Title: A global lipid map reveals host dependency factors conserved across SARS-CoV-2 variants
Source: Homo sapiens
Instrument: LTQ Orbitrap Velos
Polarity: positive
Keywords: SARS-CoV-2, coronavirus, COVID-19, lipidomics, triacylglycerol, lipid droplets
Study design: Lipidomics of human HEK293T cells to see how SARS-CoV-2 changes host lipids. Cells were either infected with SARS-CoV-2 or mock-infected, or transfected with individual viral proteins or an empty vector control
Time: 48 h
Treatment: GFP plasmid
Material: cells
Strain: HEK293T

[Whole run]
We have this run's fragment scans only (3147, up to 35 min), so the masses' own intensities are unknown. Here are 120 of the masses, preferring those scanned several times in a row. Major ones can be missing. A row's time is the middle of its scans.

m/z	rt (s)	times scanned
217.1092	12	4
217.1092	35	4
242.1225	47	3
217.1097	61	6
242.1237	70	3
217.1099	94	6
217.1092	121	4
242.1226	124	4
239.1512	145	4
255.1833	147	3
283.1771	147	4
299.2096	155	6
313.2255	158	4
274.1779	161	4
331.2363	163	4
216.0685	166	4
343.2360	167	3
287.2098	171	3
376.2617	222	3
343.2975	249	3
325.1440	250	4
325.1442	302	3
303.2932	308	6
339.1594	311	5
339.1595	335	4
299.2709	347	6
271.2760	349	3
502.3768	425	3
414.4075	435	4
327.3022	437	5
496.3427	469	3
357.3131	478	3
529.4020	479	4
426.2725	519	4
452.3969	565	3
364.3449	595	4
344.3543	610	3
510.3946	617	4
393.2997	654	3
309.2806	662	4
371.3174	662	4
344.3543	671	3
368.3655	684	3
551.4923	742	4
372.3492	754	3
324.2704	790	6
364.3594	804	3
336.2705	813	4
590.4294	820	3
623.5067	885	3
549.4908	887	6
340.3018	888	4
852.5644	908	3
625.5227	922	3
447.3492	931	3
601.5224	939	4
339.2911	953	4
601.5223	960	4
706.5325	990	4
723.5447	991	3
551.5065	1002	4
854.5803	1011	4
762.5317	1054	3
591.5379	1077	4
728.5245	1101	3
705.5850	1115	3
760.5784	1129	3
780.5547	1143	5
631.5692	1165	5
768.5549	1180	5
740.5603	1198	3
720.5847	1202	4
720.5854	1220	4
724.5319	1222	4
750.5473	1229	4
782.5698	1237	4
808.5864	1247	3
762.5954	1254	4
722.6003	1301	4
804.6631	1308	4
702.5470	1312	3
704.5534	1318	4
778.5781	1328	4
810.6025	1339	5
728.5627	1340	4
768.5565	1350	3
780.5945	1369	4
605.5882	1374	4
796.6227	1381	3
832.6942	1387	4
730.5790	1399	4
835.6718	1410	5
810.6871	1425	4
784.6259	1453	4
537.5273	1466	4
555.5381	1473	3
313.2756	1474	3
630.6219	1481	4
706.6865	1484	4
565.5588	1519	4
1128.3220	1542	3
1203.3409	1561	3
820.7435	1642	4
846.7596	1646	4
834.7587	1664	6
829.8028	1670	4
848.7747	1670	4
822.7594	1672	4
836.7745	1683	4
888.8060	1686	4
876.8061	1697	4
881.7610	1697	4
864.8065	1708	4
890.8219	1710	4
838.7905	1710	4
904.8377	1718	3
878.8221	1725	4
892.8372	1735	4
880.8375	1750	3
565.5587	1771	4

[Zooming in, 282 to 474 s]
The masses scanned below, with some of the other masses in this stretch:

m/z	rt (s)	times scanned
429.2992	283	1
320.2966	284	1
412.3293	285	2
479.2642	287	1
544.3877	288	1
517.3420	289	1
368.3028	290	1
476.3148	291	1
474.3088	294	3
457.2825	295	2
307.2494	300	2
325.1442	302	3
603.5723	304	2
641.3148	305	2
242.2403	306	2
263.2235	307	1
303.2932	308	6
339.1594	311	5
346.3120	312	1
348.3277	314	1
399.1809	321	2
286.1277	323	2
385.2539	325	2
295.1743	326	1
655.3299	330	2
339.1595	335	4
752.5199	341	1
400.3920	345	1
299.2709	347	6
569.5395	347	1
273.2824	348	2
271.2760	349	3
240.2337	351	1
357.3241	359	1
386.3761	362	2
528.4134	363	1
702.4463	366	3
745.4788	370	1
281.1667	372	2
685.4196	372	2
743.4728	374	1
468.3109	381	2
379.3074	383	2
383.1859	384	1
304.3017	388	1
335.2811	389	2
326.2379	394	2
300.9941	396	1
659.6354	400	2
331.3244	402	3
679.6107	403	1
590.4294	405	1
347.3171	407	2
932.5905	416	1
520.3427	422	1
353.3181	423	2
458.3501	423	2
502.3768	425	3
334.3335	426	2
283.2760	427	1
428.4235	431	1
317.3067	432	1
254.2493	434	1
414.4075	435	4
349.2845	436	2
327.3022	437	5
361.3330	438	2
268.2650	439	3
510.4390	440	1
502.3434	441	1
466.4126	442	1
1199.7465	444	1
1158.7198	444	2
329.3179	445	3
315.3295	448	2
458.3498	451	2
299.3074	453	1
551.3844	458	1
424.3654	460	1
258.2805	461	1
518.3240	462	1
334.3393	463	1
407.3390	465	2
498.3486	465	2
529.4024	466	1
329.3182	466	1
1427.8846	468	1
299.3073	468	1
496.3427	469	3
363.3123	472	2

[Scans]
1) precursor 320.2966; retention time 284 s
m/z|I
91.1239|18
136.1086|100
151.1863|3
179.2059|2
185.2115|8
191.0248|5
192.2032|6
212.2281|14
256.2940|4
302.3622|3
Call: Ion formula probably C21H38NO+. This scan alone may not settle the call. Some main peaks are unassigned, so the spectrum may be mixed.

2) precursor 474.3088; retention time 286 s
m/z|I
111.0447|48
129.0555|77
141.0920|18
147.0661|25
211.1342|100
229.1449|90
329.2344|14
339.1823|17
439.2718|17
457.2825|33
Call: The ion is C24H44NO8+.
Peak assignments:
- 111.0447 C6H7O2+
- 129.0555 C6H9O3+
- 141.0920 C8H13O2+
- 147.0661 C6H11O4+
- 211.1342 C12H19O3+
- 229.1449 C12H21O4+
- 329.2344 C18H33O5+ loss of C6H11NO3
- 439.2718 C24H39O7+ loss of H2O + NH3
- 457.2825 C24H41O8+ loss of NH3

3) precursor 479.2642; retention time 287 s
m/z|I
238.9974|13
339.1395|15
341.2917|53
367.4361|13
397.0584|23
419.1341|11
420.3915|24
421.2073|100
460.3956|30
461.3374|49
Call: The ion is C24H40NaO8+. Another ion of the same compound would help confirm this. Some main peaks are unassigned, so the spectrum may be mixed.

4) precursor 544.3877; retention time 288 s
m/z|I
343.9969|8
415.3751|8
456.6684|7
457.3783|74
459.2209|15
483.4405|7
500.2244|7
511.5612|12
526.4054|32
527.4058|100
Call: Ion formula probably C29H54NO8+. This scan alone may not settle the call. Some main peaks are unassigned, so the spectrum may be mixed.

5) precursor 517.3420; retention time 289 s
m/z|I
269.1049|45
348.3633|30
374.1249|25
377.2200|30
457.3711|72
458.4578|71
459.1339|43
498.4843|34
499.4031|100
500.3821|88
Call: Ion formula probably C28H45N4O5+. This scan alone may not settle the call. Some main peaks are unassigned, so the spectrum may be mixed.

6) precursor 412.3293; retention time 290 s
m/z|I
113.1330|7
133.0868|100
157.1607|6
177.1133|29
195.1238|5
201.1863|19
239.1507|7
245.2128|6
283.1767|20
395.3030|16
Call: Tentatively CCCCCCCCOCCOCCOCCOCCOCCOCCO (C20H42O7, [M+NH4]+).
Peak assignments:
- 113.1330 C8H17+
- 133.0868 C6H13O3+
- 177.1133 C8H17O4+
- 195.1238 C8H19O5+
- 201.1863 C12H25O2+
- 239.1507 C10H23O6+ loss of C10H23NO
- 283.1767 C12H27O7+ loss of C8H19N
- 395.3030 C20H43O7+ loss of NH3
Ranked candidates for C20H42O7 [M+NH4]+:
- CCCCCCCCOCCOCCOCCOCCOCCOCCO (0.54)
- not listed (0.46)

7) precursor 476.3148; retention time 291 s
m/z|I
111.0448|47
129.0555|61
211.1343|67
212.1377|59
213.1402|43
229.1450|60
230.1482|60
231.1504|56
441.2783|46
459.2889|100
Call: Precursor loses NH3 to 459.2889, H2O + NH3 to 441.2783. Fragments with one fitting formula: 129.0555 C6H9O3+, 111.0448 C6H7O2+. Formula: undetermined. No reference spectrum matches.

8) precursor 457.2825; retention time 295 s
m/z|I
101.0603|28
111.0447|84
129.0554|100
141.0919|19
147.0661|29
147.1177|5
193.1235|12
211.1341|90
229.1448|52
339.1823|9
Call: Ion formula probably C24H41O8+.
Peak assignments:
- 101.0603 C5H9O2+
- 111.0447 C6H7O2+
- 129.0554 C6H9O3+
- 141.0919 C8H13O2+
- 147.0661 C6H11O4+
- 147.1177 C11H15+
- 193.1235 C12H17O2+
- 211.1341 C12H19O3+
- 229.1448 C12H21O4+
- 339.1823 C18H27O6+ loss of C6H14O2

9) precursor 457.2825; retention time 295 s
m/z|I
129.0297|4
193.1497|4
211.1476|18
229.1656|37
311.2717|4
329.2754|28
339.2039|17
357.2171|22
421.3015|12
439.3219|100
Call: Ion formula probably C24H41O8+. This scan alone may not settle the call. Some main peaks are unassigned, so the spectrum may be mixed.

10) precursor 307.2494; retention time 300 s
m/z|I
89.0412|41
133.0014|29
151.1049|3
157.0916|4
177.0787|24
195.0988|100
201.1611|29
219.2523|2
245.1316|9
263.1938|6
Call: The ion is C16H35O5+. This scan alone may not settle the call. Some main peaks are unassigned, so the spectrum may be mixed.

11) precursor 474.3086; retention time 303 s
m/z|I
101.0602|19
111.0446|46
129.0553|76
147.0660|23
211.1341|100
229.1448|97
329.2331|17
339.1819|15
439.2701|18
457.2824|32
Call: The ion is C24H44NO8+.
Peak assignments:
- 101.0602 C5H9O2+
- 111.0446 C6H7O2+
- 129.0553 C6H9O3+
- 147.0660 C6H11O4+
- 211.1341 C12H19O3+
- 229.1448 C12H21O4+
- 457.2824 C24H41O8+ loss of NH3

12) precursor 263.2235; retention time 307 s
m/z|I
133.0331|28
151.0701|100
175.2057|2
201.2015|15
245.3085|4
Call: Ion formula probably C14H31O4+. This scan alone may not settle the call. Some main peaks are unassigned, so the spectrum may be mixed.

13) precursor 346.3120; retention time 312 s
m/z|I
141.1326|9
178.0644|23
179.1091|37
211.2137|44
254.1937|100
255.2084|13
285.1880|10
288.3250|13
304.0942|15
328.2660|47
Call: Ion formula probably C23H40NO+. This scan alone may not settle the call. Some main peaks are unassigned, so the spectrum may be mixed.

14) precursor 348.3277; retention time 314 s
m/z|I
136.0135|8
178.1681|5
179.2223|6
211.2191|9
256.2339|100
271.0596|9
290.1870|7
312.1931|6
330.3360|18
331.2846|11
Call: Ion formula probably C23H42NO+. This scan alone may not settle the call. Some main peaks are unassigned, so the spectrum may be mixed.

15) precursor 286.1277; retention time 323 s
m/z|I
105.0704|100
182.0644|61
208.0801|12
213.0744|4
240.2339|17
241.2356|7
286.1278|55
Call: C17H20NOS+; most likely C17H19NOS as [M+H]+. No structure assigned.
Peak assignments:
- 105.0704 C8H9+ loss of C9H11NOS
- 182.0644 C9H12NOS+ loss of C8H8
- 208.0801 C11H14NOS+ loss of C6H6
- 213.0744 C14H13S+ loss of C3H7NO
- 286.1278 C17H20NOS+ (precursor)

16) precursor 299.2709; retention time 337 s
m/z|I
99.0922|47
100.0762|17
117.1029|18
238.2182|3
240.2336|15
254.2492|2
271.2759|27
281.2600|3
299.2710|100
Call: C17H35N2O2+; most likely C17H34N2O2 as [M+H]+. No structure assigned.
Peak assignments:
- 99.0922 C5H11N2+
- 100.0762 C5H10NO+ loss of C12H25NO
- 117.1029 C5H13N2O+ loss of C12H22O
- 238.2182 C15H28NO+ loss of C2H7NO
- 240.2336 C15H30NO+ loss of C2H5NO
- 254.2492 C16H32NO+ loss of CH3NO
- 271.2759 C16H35N2O+ loss of CO
- 281.2600 C17H33N2O+ loss of H2O
- 299.2710 C17H35N2O2+ (precursor)
Ranked candidates for C17H34N2O2 [M+H]+:
- CCCCCCCCCCCC(=O)NCCCN(C)C=O (in silico) (0.08)
- CCCCCCCCCCCC(=O)NCCCCNC=O (in silico) (0.03)
- not listed (0.89)

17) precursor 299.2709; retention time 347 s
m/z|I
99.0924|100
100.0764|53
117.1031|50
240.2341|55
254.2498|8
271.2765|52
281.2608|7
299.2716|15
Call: C17H35N2O2+; most likely C17H34N2O2 as [M+H]+. No structure assigned.
Peak assignments:
- 99.0924 C5H11N2+
- 100.0764 C5H10NO+ loss of C12H25NO
- 117.1031 C5H13N2O+ loss of C12H22O
- 240.2341 C15H30NO+ loss of C2H5NO
- 254.2498 C16H32NO+ loss of CH3NO
- 271.2765 C16H35N2O+ loss of CO
- 281.2608 C17H33N2O+ loss of H2O
- 299.2716 C17H35N2O2+ (precursor)
Ranked candidates for C17H34N2O2 [M+H]+:
- CCCCCCCCCCCC(=O)NCCCN(C)C=O (in silico) (0.08)
- CCCCCCCCCCCC(=O)NCCCCNC=O (in silico) (0.03)
- not listed (0.89)

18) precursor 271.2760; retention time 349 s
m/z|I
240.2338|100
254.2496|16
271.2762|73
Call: C16H35N2O+; most likely C16H34N2O as [M+H]+. No structure assigned.
Peak assignments:
- 240.2338 C15H30NO+ loss of CH5N
- 254.2496 C16H32NO+ loss of NH3
- 271.2762 C16H35N2O+ (precursor)
Ranked candidates for C16H34N2O [M+H]+:
- N-[3-(methylamino)propyl]dodecanamide, CCCCCCCCCCCC(=O)NCCCNC (0.08)
- N-(3-aminopropyl)-N-methyldodecanamide, CCCCCCCCCCCC(=O)N(C)CCCN (0.06)
- not listed (0.86)

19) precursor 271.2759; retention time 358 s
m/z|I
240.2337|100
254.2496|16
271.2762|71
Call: C16H35N2O+; most likely C16H34N2O as [M+H]+. No structure assigned.
Peak assignments:
- 240.2337 C15H30NO+ loss of CH5N
- 254.2496 C16H32NO+ loss of NH3
- 271.2762 C16H35N2O+ (precursor)
Ranked candidates for C16H34N2O [M+H]+:
- N-[3-(methylamino)propyl]dodecanamide, CCCCCCCCCCCC(=O)NCCCNC (0.08)
- N-(3-aminopropyl)-N-methyldodecanamide, CCCCCCCCCCCC(=O)N(C)CCCN (0.06)
- not listed (0.86)

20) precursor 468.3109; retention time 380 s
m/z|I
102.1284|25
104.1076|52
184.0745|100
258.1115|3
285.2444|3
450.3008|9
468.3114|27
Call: Lipid: LPC 14:0 (C22H46NO7P, [M+H]+).
Peak assignments:
- 102.1284 C6H16N+
- 104.1076 C5H14NO+
- 184.0745 C5H15NO4P+
- 450.3008 C22H45NO6P+ loss of H2O
- 468.3114 C22H47NO7P+ (precursor)

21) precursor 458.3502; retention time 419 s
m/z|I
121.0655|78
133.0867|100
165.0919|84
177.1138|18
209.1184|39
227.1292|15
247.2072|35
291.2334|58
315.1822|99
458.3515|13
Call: C25H48NO6+; most likely C25H44O6 as [M+NH4]+. No structure assigned.
Peak assignments:
- 121.0655 C8H9O+
- 165.0919 C10H13O2+
- 209.1184 C12H17O3+
- 227.1292 C12H19O4+
- 247.2072 C17H27O+
- 315.1822 C16H27O6+ loss of C9H21N
- 458.3515 C25H48NO6+ (precursor)
Ranked candidates for C25H44O6 [M+NH4]+:
- CCCCCCC(C)(C)c1ccc(OCCOCCOCCOCCOCCO)cc1 (0.43)
- CCCCCCCCCc1ccc(OCCOCCOCCOCCOCCO)cc1 (0.11)
- CCCCCC(C)(CC)c1ccc(OCCOCCOCCOCCOCCO)cc1 (0.04)
- CCC(C)CCC(CC)c1ccc(OCCOCCOCCOCCOCCO)cc1 (0.04)
- not listed (0.38)

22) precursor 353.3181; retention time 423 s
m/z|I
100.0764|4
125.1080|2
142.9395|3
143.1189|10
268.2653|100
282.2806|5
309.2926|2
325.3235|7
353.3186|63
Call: The ion is C21H41N2O2+.
Peak assignments:
- 143.1189 C7H15N2O+
- 268.2653 C17H34NO+ loss of C4H7NO
- 282.2806 C18H36NO+ loss of C3H5NO
- 325.3235 C20H41N2O+ loss of CO
- 353.3186 C21H41N2O2+ (precursor)

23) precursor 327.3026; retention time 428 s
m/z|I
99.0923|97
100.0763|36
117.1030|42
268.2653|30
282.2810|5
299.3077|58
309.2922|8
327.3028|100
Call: C19H39N2O2+; most likely C19H38N2O2 as [M+H]+. No structure assigned.
Peak assignments:
- 99.0923 C5H11N2+
- 100.0763 C5H10NO+
- 117.1030 C5H13N2O+
- 268.2653 C17H34NO+ loss of C2H5NO
- 282.2810 C18H36NO+ loss of CH3NO
- 299.3077 C18H39N2O+ loss of CO
- 309.2922 C19H37N2O+ loss of H2O
- 327.3028 C19H39N2O2+ (precursor)
Ranked candidates for C19H38N2O2 [M+H]+:
- CCCCCCCCCCCCCC(=O)NCCCCNC=O (in silico) (0.07)
- CCCCCCCCCCCCCC(=O)NCCCNC(C)=O (in silico) (0.03)
- CCCCCCCCCCCCCC(=O)NCCCN(C)C=O (in silico) (0.03)
- not listed (0.87)

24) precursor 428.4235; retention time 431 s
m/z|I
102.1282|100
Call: Fragments with one fitting formula: 102.1282 C6H16N+. Tentative formulas, best first: C25H54N3O2+, score 0.09. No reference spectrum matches.

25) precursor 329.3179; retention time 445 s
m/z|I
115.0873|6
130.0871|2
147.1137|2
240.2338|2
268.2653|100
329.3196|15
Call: The ion is C19H41N2O2+.
Peak assignments:
- 115.0873 C5H11N2O+
- 268.2653 C17H34NO+ loss of C2H7NO
- 329.3196 C19H41N2O2+ (precursor)
Ranked candidates for C19H40N2O2 [M+H]+:
- N,N-dimethyl-3-(tetradecanoylamino)propan-1-amine oxide, CCCCCCCCCCCCCC(=O)NCCC[N+](C)(C)[O-] (0.27)
- not listed (0.73)

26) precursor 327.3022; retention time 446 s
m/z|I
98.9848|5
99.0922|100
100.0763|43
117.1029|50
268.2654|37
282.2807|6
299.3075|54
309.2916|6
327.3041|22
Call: C19H39N2O2+; most likely C19H38N2O2 as [M+H]+. No structure assigned.
Peak assignments:
- 99.0922 C5H11N2+
- 100.0763 C5H10NO+
- 117.1029 C5H13N2O+
- 268.2654 C17H34NO+ loss of C2H5NO
- 282.2807 C18H36NO+ loss of CH3NO
- 299.3075 C18H39N2O+ loss of CO
- 309.2916 C19H37N2O+ loss of H2O
- 327.3041 C19H39N2O2+ (precursor)
Ranked candidates for C19H38N2O2 [M+H]+:
- CCCCCCCCCCCCCC(=O)NCCCCNC=O (in silico) (0.07)
- CCCCCCCCCCCCCC(=O)NCCCNC(C)=O (in silico) (0.03)
- CCCCCCCCCCCCCC(=O)NCCCN(C)C=O (in silico) (0.03)
- not listed (0.87)

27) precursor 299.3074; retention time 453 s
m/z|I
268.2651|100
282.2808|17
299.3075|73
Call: C18H39N2O+; most likely C18H38N2O as [M+H]+. No structure assigned.
Peak assignments:
- 268.2651 C17H34NO+ loss of CH5N
- 282.2808 C18H36NO+ loss of NH3
- 299.3075 C18H39N2O+ (precursor)
Ranked candidates for C18H38N2O [M+H]+:
- N-[3-(methylamino)propyl]tetradecanamide, CCCCCCCCCCCCCC(=O)NCCCNC (0.44)
- not listed (0.56)

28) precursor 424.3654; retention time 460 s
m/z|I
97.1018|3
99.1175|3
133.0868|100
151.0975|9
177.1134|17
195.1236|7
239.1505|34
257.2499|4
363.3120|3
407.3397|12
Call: Likely Laureth-5, CCCCCCCCCCCCOCCOCCOCCOCCOCCO or a close isomer (C22H46O6, [M+NH4]+).
Peak assignments:
- 151.0975 C6H15O4+
- 195.1236 C8H19O5+
- 239.1505 C10H23O6+ loss of C12H27N
- 407.3397 C22H47O6+ loss of NH3

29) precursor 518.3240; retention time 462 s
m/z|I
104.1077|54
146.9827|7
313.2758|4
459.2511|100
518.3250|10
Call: Likely the lipid LPC 16:0 (C24H50NO7P, [M+Na]+).
Peak assignments:
- 104.1077 C5H14NO+
- 146.9827 C2H5NaO4P+
- 313.2758 C19H37O3+
- 459.2511 C21H41NaO7P+ loss of C3H9N
- 518.3250 C24H50NNaO7P+ (precursor)

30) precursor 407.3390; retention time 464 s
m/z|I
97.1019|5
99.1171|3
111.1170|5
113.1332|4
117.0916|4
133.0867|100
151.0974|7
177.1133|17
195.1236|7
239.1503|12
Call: Elutes with scan 28, and the two masses fit one molecule, C22H46O6, as [M+NH4]+ there and [M+H]+ here. [M+H]+ of C22H46O6. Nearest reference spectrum Laureth-5, CCCCCCCCCCCCOCCOCCOCCOCCOCCO; the fit is partial, so an isomer is as likely. The spectrum does not place double bonds or branches.
Peak assignments:
- 97.1019 C7H13+
- 99.1171 C7H15+
- 111.1170 C8H15+
- 113.1332 C8H17+
- 117.0916 C6H13O2+
- 151.0974 C6H15O4+
- 195.1236 C8H19O5+
- 239.1503 C10H23O6+ loss of C12H24

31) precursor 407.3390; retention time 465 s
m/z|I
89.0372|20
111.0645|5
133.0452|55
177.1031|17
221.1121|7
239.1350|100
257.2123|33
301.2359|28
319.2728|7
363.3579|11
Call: Appears at about the same time as scan 28, and together they fit one molecule, C22H46O6, as [M+NH4]+ there and [M+H]+ here. So this ion is probably C22H47O6+.

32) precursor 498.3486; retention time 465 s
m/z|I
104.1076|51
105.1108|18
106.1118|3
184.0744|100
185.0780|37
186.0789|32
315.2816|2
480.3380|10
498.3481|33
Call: Ion formula probably C24H51NO7P+. The selected precursor is its M+2 isotope peak.

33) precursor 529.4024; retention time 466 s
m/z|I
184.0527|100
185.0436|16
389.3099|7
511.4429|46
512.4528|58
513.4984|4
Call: Ion formula probably C32H53N2O4+. This scan alone may not settle the call. Some main peaks are unassigned, so the spectrum may be mixed.

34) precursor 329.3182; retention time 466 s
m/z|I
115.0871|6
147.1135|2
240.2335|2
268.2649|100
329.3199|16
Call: Ion formula probably C19H41N2O2+.
Peak assignments:
- 115.0871 C5H11N2O+
- 268.2649 C17H34NO+ loss of C2H7NO
- 329.3199 C19H41N2O2+ (precursor)
Ranked candidates for C19H40N2O2 [M+H]+:
- N,N-dimethyl-3-(tetradecanoylamino)propan-1-amine oxide, CCCCCCCCCCCCCC(=O)NCCC[N+](C)(C)[O-] (0.20)
- not listed (0.80)

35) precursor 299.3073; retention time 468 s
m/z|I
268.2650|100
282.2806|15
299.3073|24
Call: C18H39N2O+; most likely C18H38N2O as [M+H]+. No structure assigned.
Peak assignments:
- 268.2650 C17H34NO+ loss of CH5N
- 282.2806 C18H36NO+ loss of NH3
- 299.3073 C18H39N2O+ (precursor)
Ranked candidates for C18H38N2O [M+H]+:
- N-[3-(methylamino)propyl]tetradecanamide, CCCCCCCCCCCCCC(=O)NCCCNC (0.44)
- not listed (0.56)

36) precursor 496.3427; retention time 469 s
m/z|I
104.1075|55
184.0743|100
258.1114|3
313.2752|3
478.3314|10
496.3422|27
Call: Lipid: LPC 16:0 (C24H50NO7P, [M+H]+). The spectrum gives chain length, not branching or attachment site.
Peak assignments:
- 104.1075 C5H14NO+
- 184.0743 C5H15NO4P+
- 478.3314 C24H49NO6P+ loss of H2O
- 496.3422 C24H51NO7P+ (precursor)

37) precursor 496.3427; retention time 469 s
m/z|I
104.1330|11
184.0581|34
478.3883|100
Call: The ion is C24H51NO7P+. Some main peaks are unassigned, so the spectrum may be mixed.

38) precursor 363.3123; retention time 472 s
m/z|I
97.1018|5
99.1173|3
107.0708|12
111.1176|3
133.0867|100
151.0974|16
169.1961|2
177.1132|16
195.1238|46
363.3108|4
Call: C20H42O5, seen as [M+H]+. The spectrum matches 3,6,9,12-Tetraoxatetracosan-1-ol, CCCCCCCCCCCCOCCOCCOCCOCCO (MSI level 2). The spectrum does not place double bonds or branches.
Peak assignments:
- 151.0974 C6H15O4+
- 169.1961 C12H25+ loss of C8H18O5
- 195.1238 C8H19O5+ loss of C12H24
- 363.3108 C20H43O5+ (precursor)

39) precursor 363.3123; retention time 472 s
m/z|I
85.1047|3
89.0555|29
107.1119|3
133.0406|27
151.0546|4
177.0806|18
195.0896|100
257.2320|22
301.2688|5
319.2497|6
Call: The ion is C20H43O5+. This scan alone may not settle the call. Some main peaks are unassigned, so the spectrum may be mixed.

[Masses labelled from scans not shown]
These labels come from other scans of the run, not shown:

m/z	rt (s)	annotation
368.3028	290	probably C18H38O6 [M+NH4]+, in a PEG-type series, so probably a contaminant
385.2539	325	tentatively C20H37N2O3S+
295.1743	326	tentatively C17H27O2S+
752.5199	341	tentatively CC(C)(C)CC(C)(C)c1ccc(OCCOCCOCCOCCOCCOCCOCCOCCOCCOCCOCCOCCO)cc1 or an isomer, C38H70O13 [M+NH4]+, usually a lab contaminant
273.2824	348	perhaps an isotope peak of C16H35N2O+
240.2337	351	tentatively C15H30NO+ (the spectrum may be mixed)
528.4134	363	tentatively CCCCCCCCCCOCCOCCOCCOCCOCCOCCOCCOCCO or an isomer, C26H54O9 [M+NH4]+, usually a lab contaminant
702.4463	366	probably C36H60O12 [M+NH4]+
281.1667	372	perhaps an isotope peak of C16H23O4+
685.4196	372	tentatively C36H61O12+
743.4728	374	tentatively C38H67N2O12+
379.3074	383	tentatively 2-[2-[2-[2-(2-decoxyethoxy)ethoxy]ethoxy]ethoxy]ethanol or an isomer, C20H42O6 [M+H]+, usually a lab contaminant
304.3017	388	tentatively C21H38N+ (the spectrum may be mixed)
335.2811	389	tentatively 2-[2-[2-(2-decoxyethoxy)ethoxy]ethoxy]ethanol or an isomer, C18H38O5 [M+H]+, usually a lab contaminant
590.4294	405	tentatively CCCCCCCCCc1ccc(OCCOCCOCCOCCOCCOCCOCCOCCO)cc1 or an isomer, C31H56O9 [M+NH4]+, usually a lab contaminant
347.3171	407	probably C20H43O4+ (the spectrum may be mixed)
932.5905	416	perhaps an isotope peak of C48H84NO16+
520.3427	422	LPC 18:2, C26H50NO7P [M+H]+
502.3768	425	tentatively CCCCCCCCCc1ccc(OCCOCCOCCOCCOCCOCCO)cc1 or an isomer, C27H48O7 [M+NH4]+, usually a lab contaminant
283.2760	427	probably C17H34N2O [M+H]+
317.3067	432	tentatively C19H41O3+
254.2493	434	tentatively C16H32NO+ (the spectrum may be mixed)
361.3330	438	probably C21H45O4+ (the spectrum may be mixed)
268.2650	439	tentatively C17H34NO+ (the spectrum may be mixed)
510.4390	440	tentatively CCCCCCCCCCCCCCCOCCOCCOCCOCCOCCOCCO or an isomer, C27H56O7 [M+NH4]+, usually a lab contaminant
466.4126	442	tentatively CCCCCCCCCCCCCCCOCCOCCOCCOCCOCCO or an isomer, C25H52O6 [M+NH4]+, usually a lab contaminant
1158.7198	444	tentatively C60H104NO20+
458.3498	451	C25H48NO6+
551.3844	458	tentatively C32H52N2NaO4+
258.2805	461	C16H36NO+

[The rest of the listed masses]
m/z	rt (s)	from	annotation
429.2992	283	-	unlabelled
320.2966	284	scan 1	tentatively C21H38NO+ (the spectrum may be mixed)
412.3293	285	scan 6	tentatively CCCCCCCCOCCOCCOCCOCCOCCOCCO, C20H42O7 [M+NH4]+, usually a lab contaminant
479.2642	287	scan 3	probably C24H40NaO8+ (the spectrum may be mixed)
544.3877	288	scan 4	tentatively C29H54NO8+ (the spectrum may be mixed)
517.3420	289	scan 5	tentatively C28H45N4O5+ (the spectrum may be mixed)
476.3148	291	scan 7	unlabelled
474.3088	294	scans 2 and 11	C24H44NO8+
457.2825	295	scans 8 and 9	tentatively C24H41O8+
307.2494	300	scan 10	probably C16H35O5+ (the spectrum may be mixed)
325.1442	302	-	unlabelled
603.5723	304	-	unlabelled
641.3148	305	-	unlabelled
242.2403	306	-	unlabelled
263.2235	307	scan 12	tentatively C14H31O4+ (the spectrum may be mixed)
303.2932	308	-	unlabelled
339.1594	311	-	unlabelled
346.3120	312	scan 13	tentatively C23H40NO+ (the spectrum may be mixed)
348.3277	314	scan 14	tentatively C23H42NO+ (the spectrum may be mixed)
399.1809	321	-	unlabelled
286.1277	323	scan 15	probably C17H19NOS [M+H]+
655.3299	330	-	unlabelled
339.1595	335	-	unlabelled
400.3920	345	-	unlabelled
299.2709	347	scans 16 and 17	probably C17H34N2O2 [M+H]+
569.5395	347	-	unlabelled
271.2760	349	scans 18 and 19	probably C16H34N2O [M+H]+
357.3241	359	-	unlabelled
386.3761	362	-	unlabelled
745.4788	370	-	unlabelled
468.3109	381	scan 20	LPC 14:0, C22H46NO7P [M+H]+
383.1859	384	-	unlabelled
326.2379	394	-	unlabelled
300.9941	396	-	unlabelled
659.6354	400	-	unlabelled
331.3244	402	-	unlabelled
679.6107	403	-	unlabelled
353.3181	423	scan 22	C21H41N2O2+
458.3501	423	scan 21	probably C25H44O6 [M+NH4]+
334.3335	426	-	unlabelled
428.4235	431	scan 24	unlabelled
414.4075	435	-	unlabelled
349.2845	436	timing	probably [M+Na]+ of the molecule that gives 327.3022 (C19H38N2O2)
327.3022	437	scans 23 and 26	probably C19H38N2O2 [M+H]+
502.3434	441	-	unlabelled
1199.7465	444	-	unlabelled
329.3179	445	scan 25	C19H41N2O2+
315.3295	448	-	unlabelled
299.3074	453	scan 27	probably C18H38N2O [M+H]+
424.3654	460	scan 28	likely Laureth-5 or an isomer, C22H46O6 [M+NH4]+, usually a lab contaminant
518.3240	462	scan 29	likely LPC 16:0, C24H50NO7P [M+Na]+
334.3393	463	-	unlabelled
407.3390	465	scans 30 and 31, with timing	probably [M+H]+ of the molecule that gives 424.3654 (likely Laureth-5 or an isomer), usually a lab contaminant
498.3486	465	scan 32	perhaps an isotope peak of C24H51NO7P+
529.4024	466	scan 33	tentatively C32H53N2O4+ (the spectrum may be mixed)
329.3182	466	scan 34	tentatively C19H41N2O2+
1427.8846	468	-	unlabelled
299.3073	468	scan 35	probably C18H38N2O [M+H]+
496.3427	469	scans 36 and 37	LPC 16:0, C24H50NO7P [M+H]+
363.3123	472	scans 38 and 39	putatively 3,6,9,12-Tetraoxatetracosan-1-ol or an isomer, C20H42O5 [M+H]+, usually a lab contaminant

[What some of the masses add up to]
- At 437 s, 2 masses probably come from one molecule, C19H38N2O2: 327.3022 [M+H]+ and 349.2845 [M+Na]+.
- At 460 s, 2 masses probably come from one molecule, likely Laureth-5 or an isomer (C22H46O6), usually a lab contaminant: 424.3654 [M+NH4]+ and 407.3390 [M+H]+.